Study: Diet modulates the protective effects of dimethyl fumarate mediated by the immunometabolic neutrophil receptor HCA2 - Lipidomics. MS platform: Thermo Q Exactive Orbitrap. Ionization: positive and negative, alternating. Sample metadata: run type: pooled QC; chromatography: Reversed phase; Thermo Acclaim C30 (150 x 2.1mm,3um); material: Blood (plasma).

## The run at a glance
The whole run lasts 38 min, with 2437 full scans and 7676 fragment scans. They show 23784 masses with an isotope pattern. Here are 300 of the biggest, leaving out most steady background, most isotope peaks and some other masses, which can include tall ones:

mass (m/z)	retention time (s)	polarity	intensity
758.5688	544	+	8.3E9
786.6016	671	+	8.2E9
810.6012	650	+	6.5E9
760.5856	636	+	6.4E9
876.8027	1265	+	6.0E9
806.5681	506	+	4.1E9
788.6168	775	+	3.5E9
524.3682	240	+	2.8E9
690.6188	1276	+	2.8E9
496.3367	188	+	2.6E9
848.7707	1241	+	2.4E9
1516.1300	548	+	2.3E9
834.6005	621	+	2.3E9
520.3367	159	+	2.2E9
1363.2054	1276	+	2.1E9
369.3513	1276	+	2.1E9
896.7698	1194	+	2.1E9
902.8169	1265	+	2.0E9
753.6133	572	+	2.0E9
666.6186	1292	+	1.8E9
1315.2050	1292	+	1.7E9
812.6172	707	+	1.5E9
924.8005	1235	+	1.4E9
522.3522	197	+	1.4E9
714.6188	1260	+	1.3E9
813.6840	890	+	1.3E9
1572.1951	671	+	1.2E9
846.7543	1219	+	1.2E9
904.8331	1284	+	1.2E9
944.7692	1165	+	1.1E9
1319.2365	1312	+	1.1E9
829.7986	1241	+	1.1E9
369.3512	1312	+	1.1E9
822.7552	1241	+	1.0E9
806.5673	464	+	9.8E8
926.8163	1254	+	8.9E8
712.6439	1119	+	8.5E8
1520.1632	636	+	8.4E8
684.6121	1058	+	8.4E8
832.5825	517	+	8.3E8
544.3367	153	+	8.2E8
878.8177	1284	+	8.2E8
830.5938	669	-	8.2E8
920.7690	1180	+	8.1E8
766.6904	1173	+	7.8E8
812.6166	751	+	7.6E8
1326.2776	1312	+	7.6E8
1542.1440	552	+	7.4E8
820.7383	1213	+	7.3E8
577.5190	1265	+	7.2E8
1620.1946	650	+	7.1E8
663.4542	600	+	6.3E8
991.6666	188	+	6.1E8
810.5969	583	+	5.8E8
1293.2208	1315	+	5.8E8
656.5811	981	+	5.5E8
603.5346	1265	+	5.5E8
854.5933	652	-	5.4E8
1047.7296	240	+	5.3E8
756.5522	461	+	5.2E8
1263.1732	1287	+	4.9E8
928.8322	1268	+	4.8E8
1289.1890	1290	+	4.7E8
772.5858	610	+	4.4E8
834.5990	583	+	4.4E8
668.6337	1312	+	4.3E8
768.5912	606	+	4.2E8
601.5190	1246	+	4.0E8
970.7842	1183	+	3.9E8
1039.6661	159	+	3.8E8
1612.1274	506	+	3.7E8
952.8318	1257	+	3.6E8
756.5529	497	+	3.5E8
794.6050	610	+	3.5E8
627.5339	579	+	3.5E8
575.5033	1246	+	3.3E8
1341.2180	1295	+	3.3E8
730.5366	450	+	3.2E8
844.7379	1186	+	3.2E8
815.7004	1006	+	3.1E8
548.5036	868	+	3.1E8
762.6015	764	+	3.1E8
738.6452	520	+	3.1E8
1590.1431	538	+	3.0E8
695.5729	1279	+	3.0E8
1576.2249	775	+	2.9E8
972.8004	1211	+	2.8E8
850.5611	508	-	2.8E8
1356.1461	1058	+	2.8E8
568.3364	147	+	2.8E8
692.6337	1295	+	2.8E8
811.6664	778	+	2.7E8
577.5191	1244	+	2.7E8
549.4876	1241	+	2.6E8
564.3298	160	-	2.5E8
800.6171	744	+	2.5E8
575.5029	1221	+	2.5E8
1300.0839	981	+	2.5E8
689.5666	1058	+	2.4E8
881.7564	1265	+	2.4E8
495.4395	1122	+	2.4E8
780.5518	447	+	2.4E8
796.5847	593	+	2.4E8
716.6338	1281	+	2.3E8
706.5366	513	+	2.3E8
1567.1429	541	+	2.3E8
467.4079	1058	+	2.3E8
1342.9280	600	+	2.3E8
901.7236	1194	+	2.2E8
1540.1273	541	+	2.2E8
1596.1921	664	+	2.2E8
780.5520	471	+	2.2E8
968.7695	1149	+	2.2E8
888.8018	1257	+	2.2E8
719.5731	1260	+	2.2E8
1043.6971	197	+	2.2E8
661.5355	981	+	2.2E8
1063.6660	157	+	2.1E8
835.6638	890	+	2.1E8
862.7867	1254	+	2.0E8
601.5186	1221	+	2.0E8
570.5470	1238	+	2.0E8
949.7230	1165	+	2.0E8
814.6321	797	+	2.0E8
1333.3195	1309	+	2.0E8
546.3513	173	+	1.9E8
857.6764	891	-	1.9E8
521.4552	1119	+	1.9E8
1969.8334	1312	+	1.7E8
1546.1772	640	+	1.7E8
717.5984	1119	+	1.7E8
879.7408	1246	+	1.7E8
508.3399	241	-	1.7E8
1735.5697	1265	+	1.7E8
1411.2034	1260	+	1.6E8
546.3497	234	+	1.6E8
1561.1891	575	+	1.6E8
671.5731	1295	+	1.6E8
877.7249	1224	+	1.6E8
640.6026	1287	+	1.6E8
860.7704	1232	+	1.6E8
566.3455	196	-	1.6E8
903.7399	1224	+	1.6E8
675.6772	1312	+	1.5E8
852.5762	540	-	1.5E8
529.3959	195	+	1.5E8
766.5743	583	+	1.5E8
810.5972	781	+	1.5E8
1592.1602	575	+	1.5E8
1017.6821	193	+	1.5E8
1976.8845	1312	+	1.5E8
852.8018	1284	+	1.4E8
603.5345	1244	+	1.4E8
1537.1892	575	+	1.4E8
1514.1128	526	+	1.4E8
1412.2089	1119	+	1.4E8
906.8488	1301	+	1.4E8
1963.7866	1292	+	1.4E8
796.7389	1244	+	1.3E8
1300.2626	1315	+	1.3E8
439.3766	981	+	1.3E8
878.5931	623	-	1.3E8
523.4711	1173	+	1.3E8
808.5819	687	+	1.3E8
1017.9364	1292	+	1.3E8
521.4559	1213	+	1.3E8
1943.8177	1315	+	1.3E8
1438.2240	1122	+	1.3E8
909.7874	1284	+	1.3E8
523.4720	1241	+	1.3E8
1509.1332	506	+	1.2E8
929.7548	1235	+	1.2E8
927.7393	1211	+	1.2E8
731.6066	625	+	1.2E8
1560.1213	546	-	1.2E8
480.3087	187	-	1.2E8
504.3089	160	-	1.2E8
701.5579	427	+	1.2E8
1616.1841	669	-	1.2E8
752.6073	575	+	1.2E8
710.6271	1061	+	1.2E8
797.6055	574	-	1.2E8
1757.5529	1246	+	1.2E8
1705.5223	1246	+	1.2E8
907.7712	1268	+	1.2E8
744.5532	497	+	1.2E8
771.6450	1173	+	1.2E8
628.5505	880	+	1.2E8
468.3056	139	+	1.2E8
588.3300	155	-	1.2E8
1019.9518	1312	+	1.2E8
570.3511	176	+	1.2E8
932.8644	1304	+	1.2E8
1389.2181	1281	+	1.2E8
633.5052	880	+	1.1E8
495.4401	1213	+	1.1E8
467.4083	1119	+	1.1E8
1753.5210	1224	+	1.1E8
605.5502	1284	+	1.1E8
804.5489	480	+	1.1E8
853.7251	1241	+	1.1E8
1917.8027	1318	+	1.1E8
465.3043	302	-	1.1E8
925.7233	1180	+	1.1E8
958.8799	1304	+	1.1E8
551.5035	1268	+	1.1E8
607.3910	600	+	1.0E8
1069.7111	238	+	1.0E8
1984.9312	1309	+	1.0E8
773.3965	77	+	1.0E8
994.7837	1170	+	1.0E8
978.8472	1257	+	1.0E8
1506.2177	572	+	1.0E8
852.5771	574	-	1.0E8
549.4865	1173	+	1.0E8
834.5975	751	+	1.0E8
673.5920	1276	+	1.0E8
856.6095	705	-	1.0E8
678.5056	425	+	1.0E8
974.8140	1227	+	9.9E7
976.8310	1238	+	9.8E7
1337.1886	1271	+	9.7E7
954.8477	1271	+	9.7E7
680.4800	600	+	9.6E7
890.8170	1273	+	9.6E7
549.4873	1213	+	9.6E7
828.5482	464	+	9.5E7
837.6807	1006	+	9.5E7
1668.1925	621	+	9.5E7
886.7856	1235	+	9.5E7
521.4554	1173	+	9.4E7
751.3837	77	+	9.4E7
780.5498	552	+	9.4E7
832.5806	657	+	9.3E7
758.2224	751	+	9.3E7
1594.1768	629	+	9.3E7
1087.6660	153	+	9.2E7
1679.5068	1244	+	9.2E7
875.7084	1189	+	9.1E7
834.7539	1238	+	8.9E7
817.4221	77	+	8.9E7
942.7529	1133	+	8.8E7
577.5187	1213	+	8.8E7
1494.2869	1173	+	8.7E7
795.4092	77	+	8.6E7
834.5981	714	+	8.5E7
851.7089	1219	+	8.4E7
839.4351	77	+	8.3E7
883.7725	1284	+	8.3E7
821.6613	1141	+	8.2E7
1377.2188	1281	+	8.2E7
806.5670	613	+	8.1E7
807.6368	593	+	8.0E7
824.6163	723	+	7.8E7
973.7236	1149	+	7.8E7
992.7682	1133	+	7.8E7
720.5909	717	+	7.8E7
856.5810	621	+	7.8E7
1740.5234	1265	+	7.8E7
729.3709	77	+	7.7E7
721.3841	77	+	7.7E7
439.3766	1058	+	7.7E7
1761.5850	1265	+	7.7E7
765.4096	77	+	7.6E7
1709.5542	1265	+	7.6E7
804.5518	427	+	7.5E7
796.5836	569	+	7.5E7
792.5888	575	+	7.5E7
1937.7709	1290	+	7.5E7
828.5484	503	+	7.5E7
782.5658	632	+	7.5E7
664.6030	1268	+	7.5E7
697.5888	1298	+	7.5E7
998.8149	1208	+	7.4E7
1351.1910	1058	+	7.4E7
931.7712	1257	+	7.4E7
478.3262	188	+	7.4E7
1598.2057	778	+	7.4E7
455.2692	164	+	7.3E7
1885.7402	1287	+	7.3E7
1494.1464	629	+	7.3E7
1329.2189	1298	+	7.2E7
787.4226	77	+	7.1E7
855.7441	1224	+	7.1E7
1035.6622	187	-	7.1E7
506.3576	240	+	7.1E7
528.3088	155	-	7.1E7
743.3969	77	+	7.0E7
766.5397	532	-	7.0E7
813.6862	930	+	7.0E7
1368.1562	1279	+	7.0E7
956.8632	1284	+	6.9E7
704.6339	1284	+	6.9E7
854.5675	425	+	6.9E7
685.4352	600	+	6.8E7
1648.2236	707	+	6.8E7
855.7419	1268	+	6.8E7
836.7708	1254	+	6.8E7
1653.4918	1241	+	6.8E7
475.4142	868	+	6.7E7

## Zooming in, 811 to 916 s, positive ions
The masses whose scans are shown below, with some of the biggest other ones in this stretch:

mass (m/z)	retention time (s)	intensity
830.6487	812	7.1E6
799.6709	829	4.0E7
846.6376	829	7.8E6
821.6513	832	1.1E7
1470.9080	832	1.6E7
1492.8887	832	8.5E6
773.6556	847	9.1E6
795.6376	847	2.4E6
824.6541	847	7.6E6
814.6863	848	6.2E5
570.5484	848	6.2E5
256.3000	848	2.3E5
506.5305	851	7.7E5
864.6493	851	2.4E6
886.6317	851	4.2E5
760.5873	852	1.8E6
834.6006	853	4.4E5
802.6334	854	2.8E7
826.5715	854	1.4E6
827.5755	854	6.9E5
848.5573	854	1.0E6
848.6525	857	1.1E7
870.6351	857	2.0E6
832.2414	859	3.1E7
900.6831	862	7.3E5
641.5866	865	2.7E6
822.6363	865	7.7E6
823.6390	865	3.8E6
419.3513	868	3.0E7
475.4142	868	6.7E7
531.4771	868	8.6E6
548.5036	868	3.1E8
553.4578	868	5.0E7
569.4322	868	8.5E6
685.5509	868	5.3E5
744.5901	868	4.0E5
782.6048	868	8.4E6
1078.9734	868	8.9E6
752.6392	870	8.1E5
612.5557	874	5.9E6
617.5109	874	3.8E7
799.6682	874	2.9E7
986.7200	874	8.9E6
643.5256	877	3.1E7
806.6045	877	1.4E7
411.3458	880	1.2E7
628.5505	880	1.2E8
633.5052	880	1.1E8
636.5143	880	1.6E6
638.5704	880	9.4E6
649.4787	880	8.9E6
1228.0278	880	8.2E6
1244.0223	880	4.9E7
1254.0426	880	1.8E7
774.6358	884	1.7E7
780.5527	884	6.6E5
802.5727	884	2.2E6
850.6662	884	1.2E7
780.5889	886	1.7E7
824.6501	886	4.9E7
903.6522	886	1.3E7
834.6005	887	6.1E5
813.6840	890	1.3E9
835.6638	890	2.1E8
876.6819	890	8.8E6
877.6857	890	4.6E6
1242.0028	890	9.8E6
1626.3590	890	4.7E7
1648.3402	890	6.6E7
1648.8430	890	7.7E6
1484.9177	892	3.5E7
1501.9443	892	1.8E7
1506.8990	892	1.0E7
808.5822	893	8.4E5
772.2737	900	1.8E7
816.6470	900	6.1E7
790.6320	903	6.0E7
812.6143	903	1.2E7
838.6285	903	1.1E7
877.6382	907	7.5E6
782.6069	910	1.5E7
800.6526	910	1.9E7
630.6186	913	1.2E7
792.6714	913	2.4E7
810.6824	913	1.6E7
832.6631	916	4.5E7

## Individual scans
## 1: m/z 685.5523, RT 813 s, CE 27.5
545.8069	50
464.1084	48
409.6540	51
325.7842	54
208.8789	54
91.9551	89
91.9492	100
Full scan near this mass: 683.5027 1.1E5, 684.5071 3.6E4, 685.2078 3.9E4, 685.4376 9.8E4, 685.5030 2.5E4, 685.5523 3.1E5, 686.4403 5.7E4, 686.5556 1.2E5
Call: Reads as inorganic or metal-containing ion.

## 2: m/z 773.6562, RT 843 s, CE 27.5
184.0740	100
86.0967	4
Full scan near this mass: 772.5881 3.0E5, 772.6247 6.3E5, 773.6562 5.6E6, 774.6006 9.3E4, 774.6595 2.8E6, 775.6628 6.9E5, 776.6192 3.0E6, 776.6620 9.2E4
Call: [M+H]+ of SM 39:1;O2, C44H89N2O6P.
Annotated peaks:
  86.0967: C5H12N+
  184.0740: C5H15NO4P+

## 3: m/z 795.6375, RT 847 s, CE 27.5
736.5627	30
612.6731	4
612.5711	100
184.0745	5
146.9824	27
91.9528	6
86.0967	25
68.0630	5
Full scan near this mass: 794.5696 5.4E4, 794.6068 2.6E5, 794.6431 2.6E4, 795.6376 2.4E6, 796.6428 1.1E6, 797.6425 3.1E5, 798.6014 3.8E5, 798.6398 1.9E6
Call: Comes out with scan 2, and the two masses fit one molecule, C44H89N2O6P, as [M+H]+ there and [M+Na]+ here. Probably SM 39:1;O2, C44H89N2O6P, as [M+Na]+.
Annotated peaks:
  86.0967: C5H12N+
  146.9824: C2H5NaO4P+
  736.5627: C41H80NNaO6P+ (loss of C3H9N)

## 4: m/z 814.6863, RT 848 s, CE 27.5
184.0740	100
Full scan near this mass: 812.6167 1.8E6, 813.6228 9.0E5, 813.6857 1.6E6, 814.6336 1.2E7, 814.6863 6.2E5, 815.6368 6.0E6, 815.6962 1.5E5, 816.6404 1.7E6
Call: [M+H]+ of SM 42:2;O2, C47H93N2O6P. The selected precursor is its M+1 isotope peak. The spectrum may be mixed.

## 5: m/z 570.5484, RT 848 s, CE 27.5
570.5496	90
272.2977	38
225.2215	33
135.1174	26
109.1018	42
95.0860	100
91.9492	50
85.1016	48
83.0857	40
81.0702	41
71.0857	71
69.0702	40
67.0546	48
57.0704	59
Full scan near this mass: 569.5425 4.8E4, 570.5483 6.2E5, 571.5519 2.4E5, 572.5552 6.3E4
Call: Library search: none. Ranked ion formulas (unconfirmed): C35H72NO4+ 0.45. By mass alone: 135.1174 C10H15+, 109.1018 C8H13+, 95.0860 C7H11+, 85.1016 C6H13+, 83.0857 C6H11+, 81.0702 C6H9+, 71.0857 C5H11+, 69.0702 C5H9+, 67.0546 C5H7+, 57.0704 C4H9+.

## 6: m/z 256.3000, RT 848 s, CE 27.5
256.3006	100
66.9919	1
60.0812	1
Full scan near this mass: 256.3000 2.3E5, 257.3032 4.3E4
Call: [M]+ of C17H38N; a weak lead is Trimethyltetradecylammonium, CCCCCCCCCCCCCC[N+](C)(C)C or something close to it. This scan alone may not settle the call.
Annotated peaks:
  60.0812: C3H10N+
  256.3006: C17H38N+ precursor

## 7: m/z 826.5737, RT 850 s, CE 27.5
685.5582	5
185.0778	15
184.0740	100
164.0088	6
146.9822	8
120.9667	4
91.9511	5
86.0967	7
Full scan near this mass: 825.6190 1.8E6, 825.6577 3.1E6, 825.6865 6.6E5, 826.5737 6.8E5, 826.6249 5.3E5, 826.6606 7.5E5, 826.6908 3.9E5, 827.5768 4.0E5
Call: Probably PC 36:1, C44H86NO8P, as [M+K]+. Another ion of the same compound would help confirm this. The spectrum may be mixed.
Annotated peaks:
  86.0967: C5H12N+
  685.5582: C42H78KO4+

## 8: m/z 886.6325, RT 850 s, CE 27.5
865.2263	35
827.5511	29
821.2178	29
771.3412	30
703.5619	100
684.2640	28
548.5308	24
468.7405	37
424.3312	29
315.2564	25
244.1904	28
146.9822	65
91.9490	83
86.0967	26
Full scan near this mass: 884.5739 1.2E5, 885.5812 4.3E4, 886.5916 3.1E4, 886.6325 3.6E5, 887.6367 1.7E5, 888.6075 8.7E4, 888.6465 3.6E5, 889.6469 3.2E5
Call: Ion C50H90NNaO8P+, likely [M+Na]+ of C50H90NO8P; structure open. This scan alone may not settle the call.
Annotated peaks:
  86.0967: C5H12N+
  146.9822: C2H5NaO4P+
  244.1904: C13H26NO3+

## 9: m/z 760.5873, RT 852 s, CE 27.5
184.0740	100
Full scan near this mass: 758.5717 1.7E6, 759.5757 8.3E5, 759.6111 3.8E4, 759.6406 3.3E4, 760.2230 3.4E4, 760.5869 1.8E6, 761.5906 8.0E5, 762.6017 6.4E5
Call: Best ion formula, uncertain: C42H83NO8P+. Class: Glycerophospholipids.
Annotated peaks:
  184.0740: C5H15NO4P+

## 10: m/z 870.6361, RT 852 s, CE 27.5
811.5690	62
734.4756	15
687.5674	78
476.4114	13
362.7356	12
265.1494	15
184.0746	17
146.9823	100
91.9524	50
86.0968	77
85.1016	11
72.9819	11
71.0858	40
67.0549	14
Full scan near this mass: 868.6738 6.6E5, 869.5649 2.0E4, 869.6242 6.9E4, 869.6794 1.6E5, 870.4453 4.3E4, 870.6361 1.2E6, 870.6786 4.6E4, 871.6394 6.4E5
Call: Probably PC O-42:6, C50H90NO7P, as [M+Na]+. Another ion of the same compound would help confirm this.
Annotated peaks:
  67.0549: C5H7+
  71.0858: C5H11+
  85.1016: C6H13+
  86.0968: C5H12N+
  146.9823: C2H5NaO4P+
  811.5690: C47H81NaO7P+ (loss of C3H9N)

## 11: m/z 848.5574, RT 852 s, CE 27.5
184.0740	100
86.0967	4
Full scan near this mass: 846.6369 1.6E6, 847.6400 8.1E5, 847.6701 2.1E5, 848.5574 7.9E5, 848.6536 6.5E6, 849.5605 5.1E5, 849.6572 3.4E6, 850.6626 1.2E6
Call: Probably PC 38:4, C46H84NO8P, as [M+K]+. Another ion of the same compound would help confirm this. The spectrum may be mixed.
Annotated peaks:
  86.0967: C5H12N+

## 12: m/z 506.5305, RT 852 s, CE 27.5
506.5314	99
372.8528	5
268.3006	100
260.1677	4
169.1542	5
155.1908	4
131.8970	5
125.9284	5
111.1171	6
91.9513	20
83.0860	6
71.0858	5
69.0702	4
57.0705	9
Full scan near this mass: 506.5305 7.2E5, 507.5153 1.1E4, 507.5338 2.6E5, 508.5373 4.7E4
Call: [M+H]+ of C34H67NO; a weak lead is N-[(Z)-octadec-9-enyl]hexadecanamide, CCCCCCCCC=CCCCCCCCCNC(=O)CCCCCCCCCCCCCCC or something close to it.
Annotated peaks:
  57.0705: C4H9+
  69.0702: C5H9+
  71.0858: C5H11+
  83.0860: C6H11+
  111.1171: C8H15+
  268.3006: C18H38N+
  506.5314: C34H68NO+ precursor

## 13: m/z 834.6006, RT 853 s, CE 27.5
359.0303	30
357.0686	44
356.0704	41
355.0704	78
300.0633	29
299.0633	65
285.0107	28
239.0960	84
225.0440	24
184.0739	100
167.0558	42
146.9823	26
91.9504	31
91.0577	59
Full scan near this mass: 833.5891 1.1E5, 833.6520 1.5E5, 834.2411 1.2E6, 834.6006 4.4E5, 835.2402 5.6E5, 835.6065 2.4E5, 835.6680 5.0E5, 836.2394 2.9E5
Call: Best ion formula, uncertain: C48H85NO8P+. The spectrum may be mixed.

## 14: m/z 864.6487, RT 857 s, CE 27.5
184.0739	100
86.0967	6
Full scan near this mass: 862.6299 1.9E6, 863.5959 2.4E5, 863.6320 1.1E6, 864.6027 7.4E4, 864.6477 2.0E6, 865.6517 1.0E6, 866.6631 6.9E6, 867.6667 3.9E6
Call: Appears at about the same time as scan 8, and together they fit one molecule, C50H90NO8P, as [M+Na]+ there and [M+H]+ here. That would make the ion C50H91NO8P+.
Annotated peaks:
  86.0967: C5H12N+
  184.0739: C5H15NO4P+

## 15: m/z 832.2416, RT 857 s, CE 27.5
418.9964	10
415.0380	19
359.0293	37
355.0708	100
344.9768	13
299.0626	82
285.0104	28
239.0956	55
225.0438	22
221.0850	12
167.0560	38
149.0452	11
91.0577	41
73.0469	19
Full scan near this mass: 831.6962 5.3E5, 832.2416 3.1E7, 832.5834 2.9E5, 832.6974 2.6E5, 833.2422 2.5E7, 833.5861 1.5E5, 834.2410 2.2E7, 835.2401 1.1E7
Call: Reads as siloxane background ion.

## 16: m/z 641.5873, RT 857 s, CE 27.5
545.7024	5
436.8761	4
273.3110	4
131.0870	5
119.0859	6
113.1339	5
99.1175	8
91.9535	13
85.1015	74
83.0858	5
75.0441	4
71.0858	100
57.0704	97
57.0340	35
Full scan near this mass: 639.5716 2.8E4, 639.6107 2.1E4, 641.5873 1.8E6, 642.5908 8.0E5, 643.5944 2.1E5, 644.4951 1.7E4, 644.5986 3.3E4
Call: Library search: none. Ranked ion formulas (unconfirmed): C43H77O3+ 0.90. The first would be C43H76O3 as [M+H]+. Assuming C43H77O3+: assigned product ions: 131.0870 C10H11+, 119.0859 C9H11+, 113.1339 C8H17+, 99.1175 C7H15+, 85.1015 C6H13+, 83.0858 C6H11+, 75.0441 C3H7O2+, 71.0858 C5H11+, 57.0704 C4H9+, 57.0340 C3H5O+.

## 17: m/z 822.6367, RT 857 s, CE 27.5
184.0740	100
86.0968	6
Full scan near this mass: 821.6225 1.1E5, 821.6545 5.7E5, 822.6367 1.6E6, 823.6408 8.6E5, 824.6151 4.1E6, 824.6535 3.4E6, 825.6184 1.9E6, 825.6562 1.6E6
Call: Probably PC O-40:5, C48H88NO7P, as [M+H]+.
Annotated peaks:
  86.0968: C5H12N+
  184.0740: C5H15NO4P+

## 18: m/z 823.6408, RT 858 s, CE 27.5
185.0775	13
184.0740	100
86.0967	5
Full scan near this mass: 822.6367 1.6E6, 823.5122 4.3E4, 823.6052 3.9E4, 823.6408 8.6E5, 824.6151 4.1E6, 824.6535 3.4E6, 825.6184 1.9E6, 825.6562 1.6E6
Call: [M+H]+ of PC O-40:5, C48H88NO7P. The selected precursor is its M+1 isotope peak.

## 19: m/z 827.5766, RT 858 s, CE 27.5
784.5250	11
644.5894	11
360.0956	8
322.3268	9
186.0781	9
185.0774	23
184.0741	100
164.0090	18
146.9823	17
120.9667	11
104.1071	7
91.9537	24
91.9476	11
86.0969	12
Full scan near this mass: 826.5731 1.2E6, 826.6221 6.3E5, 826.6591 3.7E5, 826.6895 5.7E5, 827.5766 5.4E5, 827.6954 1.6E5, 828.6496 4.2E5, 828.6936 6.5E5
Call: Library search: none. No confident formula. By mass alone: 104.1071 C5H14NO+, 86.0969 C5H12N+.

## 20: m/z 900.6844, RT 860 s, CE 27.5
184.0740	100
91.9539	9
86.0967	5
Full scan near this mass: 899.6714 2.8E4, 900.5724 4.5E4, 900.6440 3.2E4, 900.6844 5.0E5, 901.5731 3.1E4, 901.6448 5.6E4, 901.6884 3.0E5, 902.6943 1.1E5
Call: The ion is C54H95NO7P+.
Annotated peaks:
  86.0967: C5H12N+
  184.0740: C5H15NO4P+

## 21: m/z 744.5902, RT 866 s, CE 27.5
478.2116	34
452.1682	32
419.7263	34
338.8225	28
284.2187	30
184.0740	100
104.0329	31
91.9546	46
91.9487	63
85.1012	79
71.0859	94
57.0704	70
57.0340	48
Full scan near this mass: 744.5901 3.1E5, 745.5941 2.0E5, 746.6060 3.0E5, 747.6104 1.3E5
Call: Level 3: PC O-34:2 | C42H82NO7P | [M+H]+.
Annotated peaks:
  57.0340: C3H5O+
  57.0704: C4H9+
  71.0859: C5H11+
  85.1012: C6H13+
  184.0740: C5H15NO4P+

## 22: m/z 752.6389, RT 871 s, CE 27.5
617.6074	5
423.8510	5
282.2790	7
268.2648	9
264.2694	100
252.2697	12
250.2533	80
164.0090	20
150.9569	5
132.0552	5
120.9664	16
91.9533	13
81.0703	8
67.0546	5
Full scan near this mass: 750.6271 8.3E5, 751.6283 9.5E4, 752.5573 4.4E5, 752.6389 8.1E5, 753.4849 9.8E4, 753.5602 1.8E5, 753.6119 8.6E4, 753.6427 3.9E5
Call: [M+H-H2O]+ of HexCer 39:1;O2, C45H87NO8.
Annotated peaks:
  67.0546: C5H7+
  81.0703: C6H9+
  250.2533: C17H32N+
  252.2697: C17H34N+
  264.2694: C18H34N+
  268.2648: C17H34NO+
  282.2790: C18H36NO+

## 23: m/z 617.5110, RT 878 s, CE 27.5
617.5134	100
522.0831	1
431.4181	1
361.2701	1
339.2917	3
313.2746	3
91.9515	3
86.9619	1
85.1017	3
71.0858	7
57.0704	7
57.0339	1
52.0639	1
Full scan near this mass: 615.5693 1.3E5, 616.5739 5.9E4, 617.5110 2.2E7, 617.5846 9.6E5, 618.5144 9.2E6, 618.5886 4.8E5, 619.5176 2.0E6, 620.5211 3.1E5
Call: Ion C37H70NaO5+, likely [M+Na]+ of C37H70O5; structure open. Class: Glycerolipids.
Annotated peaks:
  57.0339: C3H5O+
  57.0704: C4H9+
  71.0858: C5H11+
  85.1017: C6H13+
  313.2746: C19H37O3+
  339.2917: C21H39O3+
  361.2701: C21H38NaO3+
  617.5134: C37H70NaO5+ precursor

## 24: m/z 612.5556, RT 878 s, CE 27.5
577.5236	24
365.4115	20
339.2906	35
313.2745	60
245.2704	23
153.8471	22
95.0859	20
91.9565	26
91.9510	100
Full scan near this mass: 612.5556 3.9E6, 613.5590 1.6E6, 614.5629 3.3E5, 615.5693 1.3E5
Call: Comes out with scan 23, and the two masses fit one molecule, C37H70O5, as [M+Na]+ there and [M+NH4]+ here. [M+NH4]+ of DG 16:0_18:1, C37H70O5 (rule-based lipid annotation).
Annotated peaks:
  95.0859: C7H11+
  313.2745: C19H37O3+
  339.2906: C21H39O3+
  577.5236: C37H69O4+ (loss of H2O + NH3)

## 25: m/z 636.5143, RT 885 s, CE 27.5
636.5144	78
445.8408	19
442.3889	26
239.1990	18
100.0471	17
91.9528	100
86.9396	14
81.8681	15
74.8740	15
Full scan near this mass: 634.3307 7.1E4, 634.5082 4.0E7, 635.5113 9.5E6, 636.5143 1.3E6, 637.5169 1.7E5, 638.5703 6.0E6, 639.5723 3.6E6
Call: Reads as inorganic or metal-containing ion.

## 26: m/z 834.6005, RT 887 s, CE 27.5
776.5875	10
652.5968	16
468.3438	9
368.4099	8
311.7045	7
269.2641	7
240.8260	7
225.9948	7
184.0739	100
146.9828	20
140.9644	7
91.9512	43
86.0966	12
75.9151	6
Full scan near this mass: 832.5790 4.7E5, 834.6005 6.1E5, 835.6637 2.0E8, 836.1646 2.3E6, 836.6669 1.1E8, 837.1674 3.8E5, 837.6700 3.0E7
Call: The ion is C48H85NO8P+. Class: Glycerophospholipids.
Annotated peaks:
  86.0966: C5H12N+
  184.0739: C5H15NO4P+

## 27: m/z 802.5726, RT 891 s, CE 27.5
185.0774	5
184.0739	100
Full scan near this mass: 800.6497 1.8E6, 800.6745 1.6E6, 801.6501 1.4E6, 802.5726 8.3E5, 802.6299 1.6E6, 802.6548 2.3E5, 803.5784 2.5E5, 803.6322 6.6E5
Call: The ion is C45H82NNaO7P+. Class: Glycerophospholipids. Another ion of the same compound would help confirm this.

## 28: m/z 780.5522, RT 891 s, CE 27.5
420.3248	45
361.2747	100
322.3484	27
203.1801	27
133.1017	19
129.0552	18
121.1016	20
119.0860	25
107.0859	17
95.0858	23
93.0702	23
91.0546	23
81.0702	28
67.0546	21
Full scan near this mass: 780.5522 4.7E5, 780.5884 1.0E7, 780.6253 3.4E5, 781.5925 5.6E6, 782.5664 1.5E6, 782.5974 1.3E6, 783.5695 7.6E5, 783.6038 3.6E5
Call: The ion is C44H79NO8P+. Class: Glycerophospholipids.
Annotated peaks:
  67.0546: C5H7+
  81.0702: C6H9+
  91.0546: C7H7+
  93.0702: C7H9+
  95.0858: C7H11+
  107.0859: C8H11+
  119.0860: C9H11+
  121.1016: C9H13+
  129.0552: C6H9O3+
  133.1017: C10H13+
  203.1801: C15H23+
  322.3484: C22H44N+
  361.2747: C23H37O3+

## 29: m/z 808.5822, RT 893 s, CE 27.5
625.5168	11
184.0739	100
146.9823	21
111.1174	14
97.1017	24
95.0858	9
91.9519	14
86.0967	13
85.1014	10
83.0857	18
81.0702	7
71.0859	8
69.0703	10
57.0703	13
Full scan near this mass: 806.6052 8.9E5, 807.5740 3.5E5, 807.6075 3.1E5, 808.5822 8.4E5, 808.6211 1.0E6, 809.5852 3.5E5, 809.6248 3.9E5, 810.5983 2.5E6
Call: [M+H]+ of PC 38:5, C46H82NO8P.
Annotated peaks:
  57.0703: C4H9+
  69.0703: C5H9+
  71.0859: C5H11+
  81.0702: C6H9+
  83.0857: C6H11+
  85.1014: C6H13+
  86.0967: C5H12N+
  95.0858: C7H11+
  97.1017: C7H13+
  111.1174: C8H15+
  184.0739: C5H15NO4P+

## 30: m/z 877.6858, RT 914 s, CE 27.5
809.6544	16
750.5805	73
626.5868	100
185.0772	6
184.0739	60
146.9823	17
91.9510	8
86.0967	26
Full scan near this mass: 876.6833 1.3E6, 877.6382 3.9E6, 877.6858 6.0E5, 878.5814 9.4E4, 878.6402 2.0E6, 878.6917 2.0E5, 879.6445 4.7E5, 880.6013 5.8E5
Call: Probably PC O-44:6, C52H94NO7P, as [M+H]+. The selected precursor is its M+1 isotope peak. The spectrum may be mixed.

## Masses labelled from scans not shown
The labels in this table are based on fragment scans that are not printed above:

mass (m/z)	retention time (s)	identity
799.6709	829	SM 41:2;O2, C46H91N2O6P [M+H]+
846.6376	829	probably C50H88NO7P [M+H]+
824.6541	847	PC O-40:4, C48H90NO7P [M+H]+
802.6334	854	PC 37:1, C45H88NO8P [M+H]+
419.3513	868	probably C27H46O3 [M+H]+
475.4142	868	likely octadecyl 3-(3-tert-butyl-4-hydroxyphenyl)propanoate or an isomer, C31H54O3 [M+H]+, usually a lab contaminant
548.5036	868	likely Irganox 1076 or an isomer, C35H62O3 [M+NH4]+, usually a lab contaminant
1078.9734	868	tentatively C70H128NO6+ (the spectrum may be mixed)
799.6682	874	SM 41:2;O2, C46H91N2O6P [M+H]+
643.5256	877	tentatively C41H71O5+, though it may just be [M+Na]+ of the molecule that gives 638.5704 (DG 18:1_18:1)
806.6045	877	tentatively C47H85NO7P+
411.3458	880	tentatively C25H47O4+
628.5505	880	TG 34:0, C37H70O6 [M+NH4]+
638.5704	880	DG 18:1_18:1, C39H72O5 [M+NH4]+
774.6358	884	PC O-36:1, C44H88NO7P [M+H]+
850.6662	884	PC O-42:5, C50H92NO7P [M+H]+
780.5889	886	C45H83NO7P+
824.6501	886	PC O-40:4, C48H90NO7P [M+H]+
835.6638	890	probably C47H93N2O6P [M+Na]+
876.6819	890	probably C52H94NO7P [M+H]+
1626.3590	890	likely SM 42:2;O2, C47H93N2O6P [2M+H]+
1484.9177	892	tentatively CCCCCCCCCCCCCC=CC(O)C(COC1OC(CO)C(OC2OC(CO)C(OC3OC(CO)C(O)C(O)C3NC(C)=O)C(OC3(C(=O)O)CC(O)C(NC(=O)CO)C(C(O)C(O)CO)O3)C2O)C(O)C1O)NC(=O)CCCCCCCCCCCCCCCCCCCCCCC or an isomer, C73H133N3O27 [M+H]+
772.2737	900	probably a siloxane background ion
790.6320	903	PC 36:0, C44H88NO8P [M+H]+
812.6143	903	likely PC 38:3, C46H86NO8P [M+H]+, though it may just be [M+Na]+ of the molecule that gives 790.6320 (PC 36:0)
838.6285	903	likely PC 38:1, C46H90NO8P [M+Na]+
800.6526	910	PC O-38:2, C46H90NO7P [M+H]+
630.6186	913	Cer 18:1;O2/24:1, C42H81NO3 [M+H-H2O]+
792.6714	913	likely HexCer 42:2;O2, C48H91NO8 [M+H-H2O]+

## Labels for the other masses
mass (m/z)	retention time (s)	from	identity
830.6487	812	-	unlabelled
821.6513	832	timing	probably [M+Na]+ of the molecule that gives 799.6709 (SM 41:2;O2)
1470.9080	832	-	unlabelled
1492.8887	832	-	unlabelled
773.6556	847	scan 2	SM 39:1;O2, C44H89N2O6P [M+H]+
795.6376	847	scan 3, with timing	probably [M+Na]+ of the molecule that gives 773.6556 (SM 39:1;O2)
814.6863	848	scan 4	perhaps an isotope peak of C47H94N2O6P+
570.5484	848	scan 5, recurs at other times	unlabelled (perhaps background, or a peak's tail)
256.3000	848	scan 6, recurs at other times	tentatively Trimethyltetradecylammonium or an isomer, C17H38N [M]+, usually a lab contaminant (perhaps background, or a peak's tail)
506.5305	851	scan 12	tentatively N-[(Z)-octadec-9-enyl]hexadecanamide or an isomer, C34H67NO [M+H]+
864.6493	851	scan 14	probably C50H90NO8P [M+H]+
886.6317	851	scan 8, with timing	probably [M+Na]+ of the molecule that gives 864.6493 (C50H90NO8P)
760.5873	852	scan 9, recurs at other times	tentatively C42H83NO8P+ (perhaps background, or a peak's tail)
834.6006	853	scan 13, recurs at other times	tentatively C48H85NO8P+ (the spectrum may be mixed) (perhaps background, or a peak's tail)
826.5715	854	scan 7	likely PC 36:1, C44H86NO8P [M+K]+ (the spectrum may be mixed)
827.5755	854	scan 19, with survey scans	probably an isotope peak of 826.5715
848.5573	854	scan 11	likely PC 38:4, C46H84NO8P [M+K]+ (the spectrum may be mixed)
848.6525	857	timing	probably [M+H]+ of the molecule that gives 870.6351 (likely PC O-42:6)
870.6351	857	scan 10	likely PC O-42:6, C50H90NO7P [M+Na]+
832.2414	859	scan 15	probably a siloxane background ion
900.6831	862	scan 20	C54H95NO7P+
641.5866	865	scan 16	unlabelled
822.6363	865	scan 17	likely PC O-40:5, C48H88NO7P [M+H]+
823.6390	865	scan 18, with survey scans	probably an isotope peak of 822.6363
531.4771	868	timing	probably [M+H]+ of the molecule that gives 548.5036 (likely Irganox 1076 or an isomer), usually a lab contaminant
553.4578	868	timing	probably [M+Na]+ of the molecule that gives 548.5036 (likely Irganox 1076 or an isomer), usually a lab contaminant
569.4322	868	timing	probably [M+K]+ of the molecule that gives 548.5036 (likely Irganox 1076 or an isomer), usually a lab contaminant
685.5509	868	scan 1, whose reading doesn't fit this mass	unlabelled
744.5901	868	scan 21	PC O-34:2, C42H82NO7P [M+H]+
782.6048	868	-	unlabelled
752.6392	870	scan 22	HexCer 39:1;O2, C45H87NO8 [M+H-H2O]+
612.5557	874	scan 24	DG 16:0_18:1, C37H70O5 [M+NH4]+
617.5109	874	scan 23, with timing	probably [M+Na]+ of the molecule that gives 612.5557 (DG 16:0_18:1)
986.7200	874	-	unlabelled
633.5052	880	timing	probably [M+Na]+ of the molecule that gives 628.5505 (TG 34:0)
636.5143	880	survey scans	probably an isotope peak of 633.5052
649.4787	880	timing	probably [M+K]+ of the molecule that gives 628.5505 (TG 34:0)
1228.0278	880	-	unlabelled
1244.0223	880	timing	probably [2M+Na]+ of the molecule that gives 628.5505 (TG 34:0)
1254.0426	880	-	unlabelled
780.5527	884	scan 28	C44H79NO8P+
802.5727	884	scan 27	probably C45H82NNaO7P+
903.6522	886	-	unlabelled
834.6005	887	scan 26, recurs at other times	C48H85NO8P+ (perhaps background, or a peak's tail)
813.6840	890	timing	probably [M+H]+ of the molecule that gives 1626.3590 (likely SM 42:2;O2)
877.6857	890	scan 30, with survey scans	probably an isotope peak of 876.6819
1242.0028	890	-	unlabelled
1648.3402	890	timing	probably [2M+Na]+ of the molecule that gives 1626.3590 (likely SM 42:2;O2)
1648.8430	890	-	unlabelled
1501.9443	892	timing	probably [M+NH4]+ of the molecule that gives 1484.9177 (C73H133N3O27)
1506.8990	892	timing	probably [M+Na]+ of the molecule that gives 1484.9177 (C73H133N3O27)
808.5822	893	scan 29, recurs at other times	PC 38:5, C46H82NO8P [M+H]+ (perhaps background, or a peak's tail)
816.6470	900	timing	probably [M+H]+ of the molecule that gives 838.6285 (likely PC 38:1)
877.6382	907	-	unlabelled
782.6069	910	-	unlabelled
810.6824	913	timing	probably [M+H]+ of the molecule that gives 792.6714 (likely HexCer 42:2;O2)
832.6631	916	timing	probably [M+Na]+ of the molecule that gives 792.6714 (likely HexCer 42:2;O2)

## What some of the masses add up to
- At 829 s, 2 masses probably come from one molecule, SM 41:2;O2 (C46H91N2O6P): 799.6709 [M+H]+ and 821.6513 [M+Na]+.
- At 847 s, 2 masses probably come from one molecule, SM 39:1;O2 (C44H89N2O6P): 773.6556 [M+H]+ and 795.6376 [M+Na]+.
- At 851 s, 2 masses probably come from one molecule, C50H90NO8P: 864.6493 [M+H]+ and 886.6317 [M+Na]+.
- At 857 s, 2 masses probably come from one molecule, likely PC O-42:6 (C50H90NO7P): 870.6351 [M+Na]+ and 848.6525 [M+H]+.
- At 868 s, 4 masses probably come from one molecule, likely Irganox 1076 or an isomer (C35H62O3), usually a lab contaminant: 548.5036 [M+NH4]+, 531.4771 [M+H]+, 553.4578 [M+Na]+ and 569.4322 [M+K]+.
- At 874 s, 2 masses probably come from one molecule, DG 16:0_18:1 (C37H70O5): 612.5557 [M+NH4]+ and 617.5109 [M+Na]+.
- At 880 s, 4 masses probably come from one molecule, TG 34:0 (C37H70O6): 628.5505 [M+NH4]+, 633.5052 [M+Na]+, 649.4787 [M+K]+ and 1244.0223 [2M+Na]+.
- At 890 s, 3 masses probably come from one molecule, likely SM 42:2;O2 (C47H93N2O6P): 1626.3590 [2M+H]+, 813.6840 [M+H]+ and 1648.3402 [2M+Na]+.
- At 892 s, 3 masses probably come from one molecule, tentatively CCCCCCCCCCCCCC=CC(O)C(COC1OC(CO)C(OC2OC(CO)C(OC3OC(CO)C(O)C(O)C3NC(C)=O)C(OC3(C(=O)O)CC(O)C(NC(=O)CO)C(C(O)C(O)CO)O3)C2O)C(O)C1O)NC(=O)CCCCCCCCCCCCCCCCCCCCCCC or an isomer (C73H133N3O27): 1484.9177 [M+H]+, 1506.8990 [M+Na]+ and 1501.9443 [M+NH4]+.
- At 903 s, 2 masses probably come from one molecule, likely PC 38:1 (C46H90NO8P): 838.6285 [M+Na]+ and 816.6470 [M+H]+.
- At 913 s, 3 masses probably come from one molecule, likely HexCer 42:2;O2 (C48H91NO8): 792.6714 [M+H-H2O]+, 810.6824 [M+H]+ and 832.6631 [M+Na]+.